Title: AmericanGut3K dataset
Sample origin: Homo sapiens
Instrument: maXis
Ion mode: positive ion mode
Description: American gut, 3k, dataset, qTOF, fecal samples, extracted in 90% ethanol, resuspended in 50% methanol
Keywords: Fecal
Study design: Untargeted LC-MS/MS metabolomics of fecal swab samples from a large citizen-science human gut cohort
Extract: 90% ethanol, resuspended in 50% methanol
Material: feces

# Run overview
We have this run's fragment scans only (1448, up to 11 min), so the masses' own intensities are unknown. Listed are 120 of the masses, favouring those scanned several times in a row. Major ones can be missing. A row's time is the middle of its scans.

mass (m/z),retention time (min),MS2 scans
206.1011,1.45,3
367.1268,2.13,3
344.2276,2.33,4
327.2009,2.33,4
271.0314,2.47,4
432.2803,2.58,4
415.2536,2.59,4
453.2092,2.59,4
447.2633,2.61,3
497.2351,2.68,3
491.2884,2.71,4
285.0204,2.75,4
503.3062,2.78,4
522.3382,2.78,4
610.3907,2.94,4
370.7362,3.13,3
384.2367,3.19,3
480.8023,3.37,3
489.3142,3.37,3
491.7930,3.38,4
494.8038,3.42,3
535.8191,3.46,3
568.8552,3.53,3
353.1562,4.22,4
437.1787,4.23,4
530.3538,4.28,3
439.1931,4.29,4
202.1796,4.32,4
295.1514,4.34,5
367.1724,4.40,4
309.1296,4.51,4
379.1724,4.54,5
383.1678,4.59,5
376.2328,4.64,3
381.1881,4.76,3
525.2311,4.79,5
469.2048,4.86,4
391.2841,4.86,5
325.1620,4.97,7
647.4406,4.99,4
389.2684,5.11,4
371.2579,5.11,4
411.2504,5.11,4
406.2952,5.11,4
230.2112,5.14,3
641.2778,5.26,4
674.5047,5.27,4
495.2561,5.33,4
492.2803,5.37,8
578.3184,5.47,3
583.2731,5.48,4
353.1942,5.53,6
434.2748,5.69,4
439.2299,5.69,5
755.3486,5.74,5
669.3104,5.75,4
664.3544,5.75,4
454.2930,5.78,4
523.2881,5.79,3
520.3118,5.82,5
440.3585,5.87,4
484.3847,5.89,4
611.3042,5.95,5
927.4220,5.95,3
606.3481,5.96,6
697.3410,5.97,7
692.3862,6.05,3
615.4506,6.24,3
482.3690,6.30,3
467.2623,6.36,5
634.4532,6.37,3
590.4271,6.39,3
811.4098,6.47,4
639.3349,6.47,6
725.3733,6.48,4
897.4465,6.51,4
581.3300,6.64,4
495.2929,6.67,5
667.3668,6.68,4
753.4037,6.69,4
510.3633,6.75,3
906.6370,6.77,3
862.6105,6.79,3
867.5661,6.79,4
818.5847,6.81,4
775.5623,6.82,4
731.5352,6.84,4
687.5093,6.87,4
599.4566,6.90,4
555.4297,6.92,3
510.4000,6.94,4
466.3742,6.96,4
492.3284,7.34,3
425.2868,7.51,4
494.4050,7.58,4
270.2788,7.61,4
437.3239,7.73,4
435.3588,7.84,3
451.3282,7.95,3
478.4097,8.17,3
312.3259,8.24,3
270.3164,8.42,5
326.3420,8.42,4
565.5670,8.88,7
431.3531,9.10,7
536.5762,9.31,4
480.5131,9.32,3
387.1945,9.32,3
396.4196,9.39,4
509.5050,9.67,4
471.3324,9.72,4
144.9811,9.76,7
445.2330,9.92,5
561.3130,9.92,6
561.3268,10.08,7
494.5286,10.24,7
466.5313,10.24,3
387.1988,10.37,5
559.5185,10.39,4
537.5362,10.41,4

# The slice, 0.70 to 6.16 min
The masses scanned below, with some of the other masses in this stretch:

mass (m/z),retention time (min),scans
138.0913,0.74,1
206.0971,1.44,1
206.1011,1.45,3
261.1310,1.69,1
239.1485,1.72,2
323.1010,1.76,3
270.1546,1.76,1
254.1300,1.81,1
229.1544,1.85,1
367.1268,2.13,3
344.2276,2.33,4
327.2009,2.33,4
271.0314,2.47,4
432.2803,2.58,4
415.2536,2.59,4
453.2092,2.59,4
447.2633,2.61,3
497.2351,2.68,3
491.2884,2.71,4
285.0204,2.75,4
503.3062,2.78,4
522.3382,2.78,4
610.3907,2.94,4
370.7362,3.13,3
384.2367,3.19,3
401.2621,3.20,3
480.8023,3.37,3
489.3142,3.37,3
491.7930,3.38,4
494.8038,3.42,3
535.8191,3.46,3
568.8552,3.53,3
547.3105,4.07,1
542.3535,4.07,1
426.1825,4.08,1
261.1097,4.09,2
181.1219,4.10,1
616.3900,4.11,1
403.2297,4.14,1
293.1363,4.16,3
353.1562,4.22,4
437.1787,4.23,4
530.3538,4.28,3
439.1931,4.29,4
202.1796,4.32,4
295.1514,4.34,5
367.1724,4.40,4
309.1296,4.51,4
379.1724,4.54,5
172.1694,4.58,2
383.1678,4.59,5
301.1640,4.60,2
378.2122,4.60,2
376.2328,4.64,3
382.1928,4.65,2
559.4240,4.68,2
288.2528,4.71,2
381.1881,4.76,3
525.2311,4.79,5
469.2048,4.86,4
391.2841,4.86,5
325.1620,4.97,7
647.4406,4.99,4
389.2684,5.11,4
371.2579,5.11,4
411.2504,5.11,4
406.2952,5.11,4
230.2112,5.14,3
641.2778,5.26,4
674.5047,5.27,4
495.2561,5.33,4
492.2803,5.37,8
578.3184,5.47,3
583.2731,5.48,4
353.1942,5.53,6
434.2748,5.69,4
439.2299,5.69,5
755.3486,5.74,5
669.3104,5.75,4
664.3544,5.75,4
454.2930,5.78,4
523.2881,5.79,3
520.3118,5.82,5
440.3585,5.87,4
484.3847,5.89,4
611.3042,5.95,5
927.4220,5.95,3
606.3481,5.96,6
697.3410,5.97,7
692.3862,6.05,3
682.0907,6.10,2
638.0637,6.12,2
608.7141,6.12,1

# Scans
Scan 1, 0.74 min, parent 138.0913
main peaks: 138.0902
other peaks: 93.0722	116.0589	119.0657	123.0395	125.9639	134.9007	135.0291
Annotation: Best ion formula, uncertain: C8H12NO+.

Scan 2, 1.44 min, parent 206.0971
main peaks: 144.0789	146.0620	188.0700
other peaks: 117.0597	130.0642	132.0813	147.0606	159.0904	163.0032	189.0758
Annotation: Low-mass fragments fit 130.0642 C9H8N+. Possible markers: 130.0642 (indole methylene). No formula scored well. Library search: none.

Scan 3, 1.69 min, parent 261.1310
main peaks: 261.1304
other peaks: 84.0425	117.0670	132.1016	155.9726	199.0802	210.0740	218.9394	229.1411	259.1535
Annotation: Best ion formula, uncertain: C10H22NaO6+. This ion alone may not settle the call.

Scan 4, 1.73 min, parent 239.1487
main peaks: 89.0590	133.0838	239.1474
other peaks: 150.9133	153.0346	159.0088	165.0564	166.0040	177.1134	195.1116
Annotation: [M+H]+ of C10H22O6; best candidate, uncertain: pentaethylene glycol, OCCOCCOCCOCCOCCO.
Structure candidates for C10H22O6 [M+H]+, most likely first: pentaethylene glycol, OCCOCCOCCOCCOCCO (0.56); something else (0.44)
Peaks: 89.0590 = C4H9O2+; 239.1474 = C10H23O6+ (precursor)

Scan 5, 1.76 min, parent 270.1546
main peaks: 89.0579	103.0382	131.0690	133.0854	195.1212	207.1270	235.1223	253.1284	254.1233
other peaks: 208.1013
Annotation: Best ion formula, uncertain: C10H24NO7+.
Peaks: 103.0382 = C4H7O3+; 131.0690 = C6H11O3+; 133.0854 = C6H13O3+; 195.1212 = C8H19O5+ (C2H5NO2 lost); 253.1284 = C10H21O7+ (NH3 lost); 254.1233 = C9H20NO7+ (CH4 lost)

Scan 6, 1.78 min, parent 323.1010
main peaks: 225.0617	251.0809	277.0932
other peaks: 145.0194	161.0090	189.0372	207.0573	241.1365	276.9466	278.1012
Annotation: Best ion formula, uncertain: C18H15N2O4+. This scan alone may not settle the call.

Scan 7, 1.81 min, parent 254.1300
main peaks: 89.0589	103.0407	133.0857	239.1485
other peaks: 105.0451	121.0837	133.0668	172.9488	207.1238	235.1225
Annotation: No formula scored well. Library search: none.

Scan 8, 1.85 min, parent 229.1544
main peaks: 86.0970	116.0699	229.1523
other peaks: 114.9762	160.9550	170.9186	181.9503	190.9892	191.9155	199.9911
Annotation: Low-mass fragments fit 116.0699 C5H10NO2+, 86.0970 C5H12N+. Possible markers: 86.0970 (leucine or isoleucine immonium). Tentative formulas, best first: C11H21N2O3+ 0.30. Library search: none.

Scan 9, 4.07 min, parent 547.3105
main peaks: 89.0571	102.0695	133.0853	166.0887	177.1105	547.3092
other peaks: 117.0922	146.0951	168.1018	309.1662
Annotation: Best ion formula, uncertain: C27H47O11+. This scan alone may not settle the call. Some main peaks are unassigned, so the spectrum may be mixed.

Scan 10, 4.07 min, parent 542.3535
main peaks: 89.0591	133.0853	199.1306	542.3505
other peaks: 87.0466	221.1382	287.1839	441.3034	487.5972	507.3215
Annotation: Best ion formula, uncertain: C25H52NO11+. This scan alone may not settle the call.

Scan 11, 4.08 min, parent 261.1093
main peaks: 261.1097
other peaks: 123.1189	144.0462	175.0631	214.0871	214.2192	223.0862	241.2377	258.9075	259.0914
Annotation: Ion formula C13H18NaO4+; adduct and structure open. This ion alone may not settle the call.

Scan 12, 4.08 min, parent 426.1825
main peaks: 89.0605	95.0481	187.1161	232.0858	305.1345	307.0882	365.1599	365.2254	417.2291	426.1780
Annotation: Low-mass fragments fit 89.0605 C4H9O2+. Possible markers: 89.0605 (polyethylene glycol unit). No formula scored well. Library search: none.

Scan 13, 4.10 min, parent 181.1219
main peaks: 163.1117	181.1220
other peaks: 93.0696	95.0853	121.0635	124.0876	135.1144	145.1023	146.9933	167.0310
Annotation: [M+H]+ of C11H16O2; best candidate, uncertain: Dihydroactinidiolide, CC1(C)CCCC2(C)OC(=O)C=C12.
Structure candidates for C11H16O2 [M+H]+, most likely first: Dihydroactinidiolide, CC1(C)CCCC2(C)OC(=O)C=C12 (0.52); 3-hydroxy-3,7-dimethyl-2,3a,4,7a-tetrahydro-1H-inden-5-one, CC1=CC(=O)CC2C1CCC2(C)O (0.05); 3-methyl-1-oxaspiro[5.5]undec-3-en-2-one, CC1=CCC2(CCCCC2)OC1=O (0.04); something else (0.39)
Peaks: 93.0696 = C7H9+ (C4H8O2 lost); 95.0853 = C7H11+ (C4H6O2 lost); 121.0635 = C8H9O+ (C3H8O lost); 163.1117 = C11H15O+ (H2O lost); 181.1220 = C11H17O2+ (precursor)

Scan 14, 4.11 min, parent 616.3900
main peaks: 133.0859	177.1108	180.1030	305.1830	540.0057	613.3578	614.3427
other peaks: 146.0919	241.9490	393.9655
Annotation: Best ion formula, uncertain: C28H58NO13+. This scan alone may not settle the call. Some main peaks are unassigned, so the spectrum may be mixed.

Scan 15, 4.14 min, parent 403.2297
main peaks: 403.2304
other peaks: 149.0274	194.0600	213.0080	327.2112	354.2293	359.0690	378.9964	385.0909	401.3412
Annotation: Best ion formula, uncertain: C24H35O3S+. This scan alone may not settle the call.

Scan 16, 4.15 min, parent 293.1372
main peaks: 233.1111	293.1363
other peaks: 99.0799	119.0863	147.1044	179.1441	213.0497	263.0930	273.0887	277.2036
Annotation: Best ion formula, uncertain: C14H22NaO5+. This scan alone may not settle the call.

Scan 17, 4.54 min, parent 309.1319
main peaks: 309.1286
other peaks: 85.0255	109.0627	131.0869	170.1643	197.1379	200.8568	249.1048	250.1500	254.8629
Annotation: Best ion formula, uncertain: C14H22NaO6+. This scan alone may not settle the call.

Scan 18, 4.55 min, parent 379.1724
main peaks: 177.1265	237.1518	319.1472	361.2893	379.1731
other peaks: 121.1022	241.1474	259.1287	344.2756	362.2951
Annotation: Ion formula C18H28NaO7+; adduct and structure open. This scan alone may not settle the call.

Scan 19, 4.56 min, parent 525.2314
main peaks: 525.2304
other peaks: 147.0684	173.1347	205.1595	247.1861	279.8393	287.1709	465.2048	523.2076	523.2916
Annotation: Best ion formula, uncertain: C24H38NaO11+. This scan alone may not settle the call.

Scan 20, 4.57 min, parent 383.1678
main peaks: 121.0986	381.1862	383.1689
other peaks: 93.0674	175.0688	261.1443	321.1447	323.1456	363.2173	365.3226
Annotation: Best ion formula, uncertain: C17H28NaO8+. This scan alone may not settle the call.

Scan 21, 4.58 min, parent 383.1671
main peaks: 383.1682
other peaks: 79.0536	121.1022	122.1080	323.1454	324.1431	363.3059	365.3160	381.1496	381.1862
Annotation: Best ion formula, uncertain: C17H28NaO8+.

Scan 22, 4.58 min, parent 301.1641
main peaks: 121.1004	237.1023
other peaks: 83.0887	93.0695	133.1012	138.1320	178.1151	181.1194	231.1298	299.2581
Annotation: Ion C15H25O6+, likely [M+H]+ of C15H24O6; structure open. This scan alone may not settle the call.
Peaks: 93.0695 = C7H9+; 121.1004 = C9H13+; 133.1012 = C10H13+

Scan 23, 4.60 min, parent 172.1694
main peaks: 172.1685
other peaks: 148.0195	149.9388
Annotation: Best ion formula, uncertain: C10H22NO+.

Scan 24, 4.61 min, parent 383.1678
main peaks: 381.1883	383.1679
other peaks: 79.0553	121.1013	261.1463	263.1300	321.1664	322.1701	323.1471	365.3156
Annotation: Ion C17H28NaO8+, likely [M+Na]+ of C17H28O8; structure open.

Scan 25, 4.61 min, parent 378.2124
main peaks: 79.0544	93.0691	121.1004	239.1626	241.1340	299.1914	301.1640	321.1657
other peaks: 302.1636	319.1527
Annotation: Appears at about the same time as scan 24, and the two masses fit one molecule, C17H28O8, as [M+Na]+ there and [M+NH4]+ here. That would make the ion C17H32NO8+.

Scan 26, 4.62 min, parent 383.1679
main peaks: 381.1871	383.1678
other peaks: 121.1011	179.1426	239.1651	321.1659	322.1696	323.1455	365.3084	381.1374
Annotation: Ion C17H28NaO8+, likely [M+Na]+ of C17H28O8; structure open.

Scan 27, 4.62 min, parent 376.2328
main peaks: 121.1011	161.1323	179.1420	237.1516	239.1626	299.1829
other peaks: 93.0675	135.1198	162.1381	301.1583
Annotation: Ion C18H34NO7+, likely [M+NH4]+ of C18H30O7; structure open. This scan alone may not settle the call.
Peaks: 121.1011 = C9H13+; 161.1323 = C12H17+; 179.1420 = C12H19O+; 239.1626 = C14H23O3+; 299.1829 = C16H27O5+ (C2H7NO2 lost)

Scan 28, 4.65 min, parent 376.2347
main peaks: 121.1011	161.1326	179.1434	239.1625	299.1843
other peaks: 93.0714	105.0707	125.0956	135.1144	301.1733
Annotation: Ion C18H34NO7+, likely [M+NH4]+ of C18H30O7; structure open. This scan alone may not settle the call.
Peaks: 121.1011 = C9H13+; 125.0956 = C8H13O+; 161.1326 = C12H17+; 179.1434 = C12H19O+; 239.1625 = C14H23O3+; 299.1843 = C16H27O5+ (C2H7NO2 lost)

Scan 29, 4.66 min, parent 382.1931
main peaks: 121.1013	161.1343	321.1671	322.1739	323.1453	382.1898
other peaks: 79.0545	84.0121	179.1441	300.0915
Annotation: Low-mass fragments fit 121.1013 C9H13+, 79.0545 C6H7+. No formula scored well. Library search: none.

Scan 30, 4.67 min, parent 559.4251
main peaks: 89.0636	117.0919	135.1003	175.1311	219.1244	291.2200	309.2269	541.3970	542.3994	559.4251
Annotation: Neutral losses: NH3 to 542.3994. Low-mass fragments fit 135.1003 C6H15O3+. No formula scored well. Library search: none.

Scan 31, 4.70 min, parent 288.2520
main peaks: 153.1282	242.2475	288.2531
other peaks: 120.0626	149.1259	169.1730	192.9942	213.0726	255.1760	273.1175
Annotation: Best ion formula, uncertain: C16H34NO3+.

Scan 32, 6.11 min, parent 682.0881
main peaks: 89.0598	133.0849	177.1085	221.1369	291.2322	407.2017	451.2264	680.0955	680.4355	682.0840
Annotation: Low-mass fragments fit 89.0598 C4H9O2+. Possible markers: 89.0598 (polyethylene glycol unit). No formula scored well. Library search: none.

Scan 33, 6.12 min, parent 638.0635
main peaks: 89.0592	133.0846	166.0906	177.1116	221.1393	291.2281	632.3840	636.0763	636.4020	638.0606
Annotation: Low-mass fragments fit 89.0592 C4H9O2+. Possible markers: 89.0592 (polyethylene glycol unit). No formula scored well. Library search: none.

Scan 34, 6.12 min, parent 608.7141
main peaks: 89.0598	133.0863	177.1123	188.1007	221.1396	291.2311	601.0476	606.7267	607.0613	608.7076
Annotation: Low-mass fragments fit 133.0863 C6H13O3+, 89.0598 C4H9O2+. Possible markers: 133.0863 (polyethylene glycol unit), 89.0598 (polyethylene glycol unit). No formula scored well. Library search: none.

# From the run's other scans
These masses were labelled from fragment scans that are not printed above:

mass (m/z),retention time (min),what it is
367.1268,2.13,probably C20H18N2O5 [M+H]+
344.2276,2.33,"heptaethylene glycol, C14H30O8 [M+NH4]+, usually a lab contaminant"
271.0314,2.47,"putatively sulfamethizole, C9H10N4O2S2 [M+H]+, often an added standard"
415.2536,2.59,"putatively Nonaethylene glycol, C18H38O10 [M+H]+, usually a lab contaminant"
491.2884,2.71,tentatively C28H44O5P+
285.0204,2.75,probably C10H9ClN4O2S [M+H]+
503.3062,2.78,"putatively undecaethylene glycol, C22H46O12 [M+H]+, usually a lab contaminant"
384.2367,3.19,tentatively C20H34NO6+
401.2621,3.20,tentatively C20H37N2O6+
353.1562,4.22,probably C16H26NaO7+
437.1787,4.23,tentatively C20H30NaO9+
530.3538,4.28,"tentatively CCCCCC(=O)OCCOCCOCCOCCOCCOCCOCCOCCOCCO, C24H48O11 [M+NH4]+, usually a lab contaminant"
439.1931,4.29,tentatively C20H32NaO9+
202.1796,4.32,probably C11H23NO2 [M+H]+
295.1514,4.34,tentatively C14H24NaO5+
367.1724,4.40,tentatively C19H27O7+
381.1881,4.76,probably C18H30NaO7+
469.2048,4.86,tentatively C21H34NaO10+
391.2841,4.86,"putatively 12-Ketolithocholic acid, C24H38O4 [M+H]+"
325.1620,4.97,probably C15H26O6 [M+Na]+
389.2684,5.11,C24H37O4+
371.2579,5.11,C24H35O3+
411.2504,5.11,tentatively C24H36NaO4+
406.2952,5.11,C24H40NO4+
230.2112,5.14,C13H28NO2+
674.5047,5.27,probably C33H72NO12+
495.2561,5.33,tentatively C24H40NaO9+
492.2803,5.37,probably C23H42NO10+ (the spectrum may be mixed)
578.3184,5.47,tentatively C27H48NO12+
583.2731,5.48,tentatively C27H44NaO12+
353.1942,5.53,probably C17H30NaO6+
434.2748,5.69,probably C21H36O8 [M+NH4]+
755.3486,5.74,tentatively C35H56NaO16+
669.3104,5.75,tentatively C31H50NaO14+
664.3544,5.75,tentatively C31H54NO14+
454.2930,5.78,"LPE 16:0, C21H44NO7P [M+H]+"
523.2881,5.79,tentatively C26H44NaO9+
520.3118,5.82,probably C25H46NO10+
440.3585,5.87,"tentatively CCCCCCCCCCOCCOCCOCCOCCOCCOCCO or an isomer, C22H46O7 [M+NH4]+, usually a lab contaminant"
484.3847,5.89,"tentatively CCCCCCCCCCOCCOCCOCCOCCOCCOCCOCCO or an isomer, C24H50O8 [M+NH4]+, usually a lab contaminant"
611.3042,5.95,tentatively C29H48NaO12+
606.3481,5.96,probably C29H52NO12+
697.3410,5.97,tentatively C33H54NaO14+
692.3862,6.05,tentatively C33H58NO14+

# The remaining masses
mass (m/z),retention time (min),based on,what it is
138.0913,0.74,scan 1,tentatively C8H12NO+
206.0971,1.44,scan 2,unknown
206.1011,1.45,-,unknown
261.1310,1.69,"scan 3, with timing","probably [M+Na]+ of the molecule that gives 239.1485 (tentatively pentaethylene glycol), usually a lab contaminant"
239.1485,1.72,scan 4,"tentatively pentaethylene glycol, C10H22O6 [M+H]+, usually a lab contaminant"
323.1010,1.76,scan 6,tentatively C18H15N2O4+
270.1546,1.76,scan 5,tentatively C10H24NO7+
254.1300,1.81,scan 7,unknown
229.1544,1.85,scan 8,unknown
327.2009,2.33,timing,"probably [M+H]+ of the molecule that gives 344.2276 (heptaethylene glycol), usually a lab contaminant"
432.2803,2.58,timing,"probably [M+NH4]+ of the molecule that gives 415.2536 (putatively Nonaethylene glycol), usually a lab contaminant"
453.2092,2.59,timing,"probably [M+K]+ of the molecule that gives 415.2536 (putatively Nonaethylene glycol), usually a lab contaminant"
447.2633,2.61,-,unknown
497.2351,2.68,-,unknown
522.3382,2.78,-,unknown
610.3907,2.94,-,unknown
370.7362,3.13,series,"probably a PEG-type polymer or detergent, in a series with steps of C2H4O"
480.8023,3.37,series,"probably a PEG-type polymer or detergent, in a series with steps of C2H4O"
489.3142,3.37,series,"probably a PEG-type polymer or detergent, in a series with steps of C2H4O"
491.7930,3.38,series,"probably a PEG-type polymer or detergent, in a series with steps of C2H4O"
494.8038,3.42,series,"probably a PEG-type polymer or detergent, in a series with steps of C2H4O"
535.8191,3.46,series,"probably a PEG-type polymer or detergent, in a series with steps of C2H4O"
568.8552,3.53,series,"probably a PEG-type polymer or detergent, in a series with steps of C2H4O"
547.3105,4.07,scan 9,tentatively C27H47O11+ (the spectrum may be mixed)
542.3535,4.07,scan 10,tentatively C25H52NO11+
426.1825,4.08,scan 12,unknown
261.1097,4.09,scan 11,probably C13H18NaO4+
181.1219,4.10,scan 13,"tentatively Dihydroactinidiolide, C11H16O2 [M+H]+"
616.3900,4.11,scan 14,tentatively C28H58NO13+ (the spectrum may be mixed)
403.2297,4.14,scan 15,tentatively C24H35O3S+
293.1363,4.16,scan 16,tentatively C14H22NaO5+
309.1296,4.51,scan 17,tentatively C14H22NaO6+
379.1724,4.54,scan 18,probably C18H28NaO7+
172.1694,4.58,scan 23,tentatively C10H22NO+
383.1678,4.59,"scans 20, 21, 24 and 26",probably C17H28O8 [M+Na]+
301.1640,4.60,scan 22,probably C15H24O6 [M+H]+
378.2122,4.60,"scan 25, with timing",probably [M+NH4]+ of the molecule that gives 383.1678 (C17H28O8)
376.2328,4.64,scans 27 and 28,probably C18H30O7 [M+NH4]+
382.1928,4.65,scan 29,unknown
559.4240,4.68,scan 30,unknown
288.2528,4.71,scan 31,tentatively C16H34NO3+
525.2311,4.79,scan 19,tentatively C24H38NaO11+
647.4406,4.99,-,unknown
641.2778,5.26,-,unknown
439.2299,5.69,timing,probably [M+Na]+ of the molecule that gives 434.2748 (C21H36O8)
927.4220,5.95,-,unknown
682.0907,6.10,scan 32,unknown
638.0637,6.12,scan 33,unknown
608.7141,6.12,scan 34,unknown

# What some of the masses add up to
- At 1.72 min, 2 masses probably come from one molecule, tentatively pentaethylene glycol (C10H22O6), usually a lab contaminant: 239.1485 [M+H]+ and 261.1310 [M+Na]+.
- At 2.33 min, 2 masses probably come from one molecule, heptaethylene glycol (C14H30O8), usually a lab contaminant: 344.2276 [M+NH4]+ and 327.2009 [M+H]+.
- At 2.59 min, 3 masses probably come from one molecule, putatively Nonaethylene glycol (C18H38O10), usually a lab contaminant: 415.2536 [M+H]+, 432.2803 [M+NH4]+ and 453.2092 [M+K]+.
- At 4.59 min, 2 masses probably come from one molecule, C17H28O8: 383.1678 [M+Na]+ and 378.2122 [M+NH4]+.
- At 5.69 min, 2 masses probably come from one molecule, C21H36O8: 434.2748 [M+NH4]+ and 439.2299 [M+Na]+.